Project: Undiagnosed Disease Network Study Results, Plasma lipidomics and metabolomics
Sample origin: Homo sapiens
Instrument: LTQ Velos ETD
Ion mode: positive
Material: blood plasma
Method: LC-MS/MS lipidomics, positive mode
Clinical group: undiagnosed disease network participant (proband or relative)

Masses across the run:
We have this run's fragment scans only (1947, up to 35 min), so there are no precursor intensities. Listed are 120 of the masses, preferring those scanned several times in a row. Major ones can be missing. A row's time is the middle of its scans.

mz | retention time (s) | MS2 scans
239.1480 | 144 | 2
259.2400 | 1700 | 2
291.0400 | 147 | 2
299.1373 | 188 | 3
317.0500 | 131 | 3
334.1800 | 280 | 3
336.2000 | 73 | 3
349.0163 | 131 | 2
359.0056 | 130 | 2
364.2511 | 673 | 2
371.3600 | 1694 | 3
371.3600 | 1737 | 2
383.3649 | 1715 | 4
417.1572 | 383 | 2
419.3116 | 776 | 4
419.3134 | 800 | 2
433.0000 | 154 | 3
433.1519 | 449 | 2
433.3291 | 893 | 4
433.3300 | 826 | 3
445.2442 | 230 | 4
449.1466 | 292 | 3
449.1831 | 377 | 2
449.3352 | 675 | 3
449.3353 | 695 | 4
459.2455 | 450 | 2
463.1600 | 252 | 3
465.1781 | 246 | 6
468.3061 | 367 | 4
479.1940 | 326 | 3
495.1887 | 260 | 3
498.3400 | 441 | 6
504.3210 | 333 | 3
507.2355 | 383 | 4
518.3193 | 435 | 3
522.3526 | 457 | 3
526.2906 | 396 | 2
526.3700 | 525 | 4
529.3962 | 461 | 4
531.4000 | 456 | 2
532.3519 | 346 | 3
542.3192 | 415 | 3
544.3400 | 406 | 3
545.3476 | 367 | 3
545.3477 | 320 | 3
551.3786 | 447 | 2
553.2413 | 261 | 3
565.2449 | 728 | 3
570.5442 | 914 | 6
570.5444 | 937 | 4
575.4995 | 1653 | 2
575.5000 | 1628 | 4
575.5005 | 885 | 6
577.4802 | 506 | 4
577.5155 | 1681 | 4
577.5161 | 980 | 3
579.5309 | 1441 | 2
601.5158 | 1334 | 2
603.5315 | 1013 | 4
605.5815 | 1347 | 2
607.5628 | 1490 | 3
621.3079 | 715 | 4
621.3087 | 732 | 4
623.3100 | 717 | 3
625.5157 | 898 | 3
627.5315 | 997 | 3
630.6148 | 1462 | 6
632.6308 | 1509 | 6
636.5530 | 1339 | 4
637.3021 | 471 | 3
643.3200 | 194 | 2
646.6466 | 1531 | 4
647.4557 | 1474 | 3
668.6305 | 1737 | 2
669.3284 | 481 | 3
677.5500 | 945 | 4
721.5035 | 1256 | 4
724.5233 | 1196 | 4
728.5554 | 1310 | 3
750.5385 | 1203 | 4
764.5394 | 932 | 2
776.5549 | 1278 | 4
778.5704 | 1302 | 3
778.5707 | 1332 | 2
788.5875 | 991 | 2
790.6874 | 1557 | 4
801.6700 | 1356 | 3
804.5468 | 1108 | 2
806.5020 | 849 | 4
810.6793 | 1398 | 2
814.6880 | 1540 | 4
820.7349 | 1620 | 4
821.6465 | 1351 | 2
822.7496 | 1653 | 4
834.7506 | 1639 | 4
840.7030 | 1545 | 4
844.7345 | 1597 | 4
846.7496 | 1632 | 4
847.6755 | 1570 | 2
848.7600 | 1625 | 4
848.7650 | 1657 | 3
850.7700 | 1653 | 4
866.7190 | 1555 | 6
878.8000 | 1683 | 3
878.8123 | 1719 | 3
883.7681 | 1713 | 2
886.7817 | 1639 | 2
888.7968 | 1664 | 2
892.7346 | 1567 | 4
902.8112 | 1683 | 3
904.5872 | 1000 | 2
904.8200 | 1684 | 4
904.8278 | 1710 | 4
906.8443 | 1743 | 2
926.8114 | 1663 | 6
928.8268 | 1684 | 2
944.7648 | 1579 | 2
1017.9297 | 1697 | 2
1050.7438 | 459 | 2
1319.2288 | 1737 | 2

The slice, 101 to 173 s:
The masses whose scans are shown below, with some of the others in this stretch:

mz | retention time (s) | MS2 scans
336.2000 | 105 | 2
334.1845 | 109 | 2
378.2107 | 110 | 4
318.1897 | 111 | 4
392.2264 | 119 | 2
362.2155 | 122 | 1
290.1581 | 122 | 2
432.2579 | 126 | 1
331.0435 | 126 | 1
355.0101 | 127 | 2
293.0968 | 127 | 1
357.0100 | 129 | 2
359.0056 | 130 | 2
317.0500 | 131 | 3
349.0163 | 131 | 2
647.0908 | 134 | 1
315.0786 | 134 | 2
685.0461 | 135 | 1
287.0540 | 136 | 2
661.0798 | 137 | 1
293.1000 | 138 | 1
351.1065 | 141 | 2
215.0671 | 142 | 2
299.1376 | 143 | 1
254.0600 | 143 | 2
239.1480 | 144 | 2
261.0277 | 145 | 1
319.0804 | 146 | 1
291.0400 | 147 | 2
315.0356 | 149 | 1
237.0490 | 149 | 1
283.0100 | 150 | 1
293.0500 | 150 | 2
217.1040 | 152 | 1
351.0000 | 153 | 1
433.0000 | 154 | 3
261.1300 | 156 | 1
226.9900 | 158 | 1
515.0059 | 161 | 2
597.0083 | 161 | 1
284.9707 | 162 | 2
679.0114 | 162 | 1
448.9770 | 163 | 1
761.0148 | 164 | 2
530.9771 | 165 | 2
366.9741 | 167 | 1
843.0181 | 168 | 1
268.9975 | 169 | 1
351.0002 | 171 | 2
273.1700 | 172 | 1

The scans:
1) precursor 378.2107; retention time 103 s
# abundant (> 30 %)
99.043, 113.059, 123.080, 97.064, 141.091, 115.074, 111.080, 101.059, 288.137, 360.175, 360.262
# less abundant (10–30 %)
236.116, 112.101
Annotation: Tentative composition C17H32NO8+. This spectrum alone may not be enough to confirm it. (p = 0.60)

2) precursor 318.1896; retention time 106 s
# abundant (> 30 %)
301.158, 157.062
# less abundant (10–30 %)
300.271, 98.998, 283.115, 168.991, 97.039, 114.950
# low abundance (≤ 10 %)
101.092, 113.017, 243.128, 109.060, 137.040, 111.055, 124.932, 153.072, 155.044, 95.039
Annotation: Composition C15H28NO6+; not identified further. This scan alone may not settle the call. Some main peaks are unassigned, so the spectrum may be mixed.

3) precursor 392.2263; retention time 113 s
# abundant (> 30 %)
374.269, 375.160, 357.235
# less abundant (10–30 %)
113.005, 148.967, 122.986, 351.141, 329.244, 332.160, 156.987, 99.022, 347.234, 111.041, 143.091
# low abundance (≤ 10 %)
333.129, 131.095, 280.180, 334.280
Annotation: Tentative composition C19H30N5O4+. This scan alone may not settle the call. Some main peaks are unassigned, so the spectrum may be mixed.

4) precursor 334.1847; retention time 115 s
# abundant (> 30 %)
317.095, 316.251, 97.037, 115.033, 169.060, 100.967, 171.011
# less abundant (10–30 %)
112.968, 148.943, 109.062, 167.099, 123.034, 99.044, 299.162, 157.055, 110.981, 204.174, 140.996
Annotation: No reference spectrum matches. Formula: undetermined. Low-mass fragments fit 169.060 C7H9N2O3+, 99.044 C5H7O2+.

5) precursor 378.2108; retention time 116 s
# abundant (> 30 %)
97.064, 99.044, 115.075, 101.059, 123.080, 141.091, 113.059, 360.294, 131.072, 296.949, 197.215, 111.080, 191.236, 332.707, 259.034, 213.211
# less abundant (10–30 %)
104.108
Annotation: Tentative composition C17H32NO8+. This spectrum alone may not be enough to confirm it. (p = 0.56)

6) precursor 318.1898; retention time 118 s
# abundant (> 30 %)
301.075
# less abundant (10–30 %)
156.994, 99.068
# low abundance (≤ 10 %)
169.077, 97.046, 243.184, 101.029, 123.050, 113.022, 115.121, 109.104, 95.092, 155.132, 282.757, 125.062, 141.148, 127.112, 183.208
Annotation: Composition C15H28NO6+; not identified further. This scan alone may not settle the call. Some main peaks are unassigned, so the spectrum may be mixed.

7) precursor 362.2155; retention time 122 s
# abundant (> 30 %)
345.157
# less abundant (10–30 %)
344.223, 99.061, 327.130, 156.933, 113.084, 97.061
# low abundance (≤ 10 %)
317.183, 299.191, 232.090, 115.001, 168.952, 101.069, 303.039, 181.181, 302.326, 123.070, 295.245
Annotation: Composition C17H32NO7+; not identified further. This scan alone may not settle the call. Some main peaks are unassigned, so the spectrum may be mixed.

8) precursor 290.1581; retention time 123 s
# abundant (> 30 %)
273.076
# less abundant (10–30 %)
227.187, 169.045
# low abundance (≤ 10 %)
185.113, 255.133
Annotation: Composition C13H24NO6+; not identified further. This scan alone may not settle the call. Some main peaks are unassigned, so the spectrum may be mixed.

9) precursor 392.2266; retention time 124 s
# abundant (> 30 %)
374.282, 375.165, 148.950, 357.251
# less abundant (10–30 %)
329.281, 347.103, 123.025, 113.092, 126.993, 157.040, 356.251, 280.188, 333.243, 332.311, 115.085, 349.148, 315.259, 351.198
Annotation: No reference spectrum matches. Formula: undetermined. Neutral losses: HCl to 356.251.

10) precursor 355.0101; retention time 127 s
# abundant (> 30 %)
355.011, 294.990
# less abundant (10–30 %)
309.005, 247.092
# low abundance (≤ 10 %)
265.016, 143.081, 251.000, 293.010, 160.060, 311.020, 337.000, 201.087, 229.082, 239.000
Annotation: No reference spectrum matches. Formula: undetermined. Neutral losses: CH2O2 to 309.005, C2H4O2 to 294.990. Low-mass fragments fit 143.081 C6H11N2O2+.

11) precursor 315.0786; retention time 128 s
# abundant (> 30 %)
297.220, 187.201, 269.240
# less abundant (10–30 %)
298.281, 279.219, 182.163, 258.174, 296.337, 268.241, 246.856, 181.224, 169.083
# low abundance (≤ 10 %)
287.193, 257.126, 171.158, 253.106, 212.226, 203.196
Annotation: Composition C10H16N2NaO8+; not identified further. This ion alone may not settle the call. Some main peaks are unassigned, so the spectrum may be mixed.

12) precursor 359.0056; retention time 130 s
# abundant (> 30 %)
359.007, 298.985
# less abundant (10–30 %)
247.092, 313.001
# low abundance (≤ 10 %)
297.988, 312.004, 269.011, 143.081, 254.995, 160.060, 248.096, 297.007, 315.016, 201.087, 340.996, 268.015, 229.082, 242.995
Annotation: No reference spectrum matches. Formula: undetermined. Neutral losses: CH2O2 to 313.001, C2H4O2 to 298.985. Low-mass fragments fit 143.081 C6H11N2O2+.

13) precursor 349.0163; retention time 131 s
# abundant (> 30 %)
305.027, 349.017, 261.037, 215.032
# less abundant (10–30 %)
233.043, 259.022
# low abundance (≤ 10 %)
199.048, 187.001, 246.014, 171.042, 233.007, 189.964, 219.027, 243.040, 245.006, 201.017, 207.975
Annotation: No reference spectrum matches. Candidate ion formulas, none certain: C9H10N4O9P+ 0.31. Neutral losses: CO2 to 305.027.

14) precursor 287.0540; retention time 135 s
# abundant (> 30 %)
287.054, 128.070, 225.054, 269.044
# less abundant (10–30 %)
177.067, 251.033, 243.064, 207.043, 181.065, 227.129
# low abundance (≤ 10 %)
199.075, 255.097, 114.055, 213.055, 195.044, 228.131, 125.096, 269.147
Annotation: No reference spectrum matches. Candidate ion formulas, none certain: C13H13ClN2NaO2+ 0.22. Neutral losses: H2O to 269.044, 2 H2O to 251.033, CO2 to 243.064. Low-mass fragments fit 128.070 C6H10NO2+.

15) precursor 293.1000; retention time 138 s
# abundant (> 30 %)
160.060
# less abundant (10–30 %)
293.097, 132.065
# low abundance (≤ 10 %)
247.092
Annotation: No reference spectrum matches. Formula: undetermined. Low-mass fragments fit 160.060 C6H10NO4+, 132.065 C5H10NO3+.

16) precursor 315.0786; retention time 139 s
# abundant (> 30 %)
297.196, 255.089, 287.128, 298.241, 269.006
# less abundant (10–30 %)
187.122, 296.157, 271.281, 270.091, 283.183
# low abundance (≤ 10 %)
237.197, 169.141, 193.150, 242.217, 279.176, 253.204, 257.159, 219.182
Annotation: Tentative composition C10H16N2NaO8+. This ion alone may not settle the call. Some main peaks are unassigned, so the spectrum may be mixed.

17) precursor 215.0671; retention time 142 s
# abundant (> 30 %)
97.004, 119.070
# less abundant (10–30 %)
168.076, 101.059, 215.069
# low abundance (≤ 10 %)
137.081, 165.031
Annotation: Tentative composition C6H16O6P+. (p = 0.68) Class: Organic phosphonic acids and derivatives.

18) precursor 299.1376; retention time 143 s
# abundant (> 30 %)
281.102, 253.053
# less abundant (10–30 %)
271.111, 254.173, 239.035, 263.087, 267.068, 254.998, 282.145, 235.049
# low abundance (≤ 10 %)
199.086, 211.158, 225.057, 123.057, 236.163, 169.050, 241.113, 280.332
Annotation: Tentative composition C17H19N2O3+. This scan alone may not settle the call. Some main peaks are unassigned, so the spectrum may be mixed.

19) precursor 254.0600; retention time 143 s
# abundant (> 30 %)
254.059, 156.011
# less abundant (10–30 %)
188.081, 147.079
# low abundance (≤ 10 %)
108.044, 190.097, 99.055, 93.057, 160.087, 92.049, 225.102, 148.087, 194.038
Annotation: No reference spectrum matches. Formula: undetermined. Low-mass fragments fit 160.087 C9H10N3+, 108.044 C6H6NO+, 99.055 C4H7N2O+, 92.049 C6H6N+.

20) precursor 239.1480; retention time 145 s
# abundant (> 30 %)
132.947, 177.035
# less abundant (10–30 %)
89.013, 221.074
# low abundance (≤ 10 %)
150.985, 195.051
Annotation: Composition C10H23O6+; not identified further. This scan alone may not settle the call. Some main peaks are unassigned, so the spectrum may be mixed.

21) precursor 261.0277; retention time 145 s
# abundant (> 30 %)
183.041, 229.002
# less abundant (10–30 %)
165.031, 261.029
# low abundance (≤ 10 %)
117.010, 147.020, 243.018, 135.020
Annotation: Likely metal adduct ion. (p = 0.72)

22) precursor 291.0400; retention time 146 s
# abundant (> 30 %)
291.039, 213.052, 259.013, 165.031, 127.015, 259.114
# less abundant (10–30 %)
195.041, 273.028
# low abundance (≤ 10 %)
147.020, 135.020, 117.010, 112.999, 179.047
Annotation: Likely metal adduct ion. (p = 0.52)

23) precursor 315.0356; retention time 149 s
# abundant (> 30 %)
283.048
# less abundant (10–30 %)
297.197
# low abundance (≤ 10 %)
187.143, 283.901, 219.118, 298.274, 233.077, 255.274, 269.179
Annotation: Likely inorganic or metal-containing ion. This scan alone may not settle the call. (p = 0.78)

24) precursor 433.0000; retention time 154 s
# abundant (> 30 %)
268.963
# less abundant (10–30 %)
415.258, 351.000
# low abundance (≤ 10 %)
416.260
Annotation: Likely inorganic or metal-containing ion. (p = 0.80)

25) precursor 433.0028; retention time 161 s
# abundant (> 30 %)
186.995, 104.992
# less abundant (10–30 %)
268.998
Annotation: Reads as salt cluster ion (C10H15O10Na6+). (p = 0.87)

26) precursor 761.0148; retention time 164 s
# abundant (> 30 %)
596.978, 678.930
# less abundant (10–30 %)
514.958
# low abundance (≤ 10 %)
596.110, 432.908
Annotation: Reads as salt cluster ion (C18H27O18Na10+). This scan alone may not settle the call. (p = 0.84)

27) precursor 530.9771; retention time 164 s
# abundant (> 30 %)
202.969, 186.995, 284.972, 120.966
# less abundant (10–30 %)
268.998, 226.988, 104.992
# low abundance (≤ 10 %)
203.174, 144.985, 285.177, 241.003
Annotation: Likely inorganic or metal-containing ion. (p = 0.80)

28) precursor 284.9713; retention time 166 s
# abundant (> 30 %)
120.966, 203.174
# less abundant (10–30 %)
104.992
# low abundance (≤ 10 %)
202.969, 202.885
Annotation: Reads as salt cluster ion (C6H9O6Na3K+). (p = 0.96)

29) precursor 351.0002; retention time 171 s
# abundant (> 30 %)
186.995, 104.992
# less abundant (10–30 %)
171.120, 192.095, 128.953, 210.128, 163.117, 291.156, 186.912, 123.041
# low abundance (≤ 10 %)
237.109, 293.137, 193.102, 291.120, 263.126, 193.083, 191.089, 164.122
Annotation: Reads as salt cluster ion (C8H12O8Na5+). This scan alone may not settle the call. (p = 0.95)

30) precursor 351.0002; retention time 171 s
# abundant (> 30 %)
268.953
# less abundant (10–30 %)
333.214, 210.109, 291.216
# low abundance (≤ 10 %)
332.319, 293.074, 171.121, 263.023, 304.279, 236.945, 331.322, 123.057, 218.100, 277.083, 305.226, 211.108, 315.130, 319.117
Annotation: Reads as salt cluster ion (C8H12O8Na5+). This scan alone may not settle the call. (p = 0.95)

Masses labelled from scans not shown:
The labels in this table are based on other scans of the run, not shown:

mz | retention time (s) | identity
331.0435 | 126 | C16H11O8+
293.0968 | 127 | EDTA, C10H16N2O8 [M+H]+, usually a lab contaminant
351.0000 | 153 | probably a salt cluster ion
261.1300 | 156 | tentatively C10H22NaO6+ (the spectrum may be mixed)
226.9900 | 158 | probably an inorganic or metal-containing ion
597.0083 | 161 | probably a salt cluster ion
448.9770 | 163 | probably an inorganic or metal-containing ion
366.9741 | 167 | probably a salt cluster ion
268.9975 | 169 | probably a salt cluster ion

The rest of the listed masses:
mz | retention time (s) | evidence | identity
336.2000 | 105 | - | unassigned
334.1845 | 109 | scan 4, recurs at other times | unassigned (perhaps background, or a peak's tail)
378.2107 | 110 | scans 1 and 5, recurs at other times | tentatively C17H32NO8+ (perhaps background, or a peak's tail)
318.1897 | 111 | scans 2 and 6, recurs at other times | probably C15H28NO6+ (the spectrum may be mixed) (perhaps background, or a peak's tail)
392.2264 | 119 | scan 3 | tentatively C19H30N5O4+ (the spectrum may be mixed)
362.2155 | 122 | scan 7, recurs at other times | probably C17H32NO7+ (the spectrum may be mixed) (perhaps background, or a peak's tail)
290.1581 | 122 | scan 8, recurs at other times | probably C13H24NO6+ (the spectrum may be mixed) (perhaps background, or a peak's tail)
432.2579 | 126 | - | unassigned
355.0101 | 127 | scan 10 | unassigned
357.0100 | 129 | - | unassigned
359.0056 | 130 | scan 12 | unassigned
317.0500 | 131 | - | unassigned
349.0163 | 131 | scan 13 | unassigned
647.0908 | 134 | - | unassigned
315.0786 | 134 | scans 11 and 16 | probably C10H16N2NaO8+ (the spectrum may be mixed)
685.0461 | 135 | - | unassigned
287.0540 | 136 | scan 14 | unassigned
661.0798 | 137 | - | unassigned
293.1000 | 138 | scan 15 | unassigned
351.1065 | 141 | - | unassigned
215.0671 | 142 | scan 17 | tentatively C6H16O6P+
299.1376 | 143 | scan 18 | tentatively C17H19N2O3+ (the spectrum may be mixed)
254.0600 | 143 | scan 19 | unassigned
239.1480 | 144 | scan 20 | probably C10H23O6+ (the spectrum may be mixed)
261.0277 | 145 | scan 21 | probably a metal adduct ion
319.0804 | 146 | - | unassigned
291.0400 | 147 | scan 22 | probably a metal adduct ion
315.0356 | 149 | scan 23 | probably an inorganic or metal-containing ion
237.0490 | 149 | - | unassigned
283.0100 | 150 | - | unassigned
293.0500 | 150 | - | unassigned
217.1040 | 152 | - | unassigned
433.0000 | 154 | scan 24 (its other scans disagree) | probably an inorganic or metal-containing ion
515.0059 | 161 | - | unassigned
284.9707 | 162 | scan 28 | probably a salt cluster ion
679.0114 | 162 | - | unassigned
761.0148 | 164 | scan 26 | probably a salt cluster ion
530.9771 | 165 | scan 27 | probably an inorganic or metal-containing ion
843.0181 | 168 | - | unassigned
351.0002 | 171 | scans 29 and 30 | probably a salt cluster ion
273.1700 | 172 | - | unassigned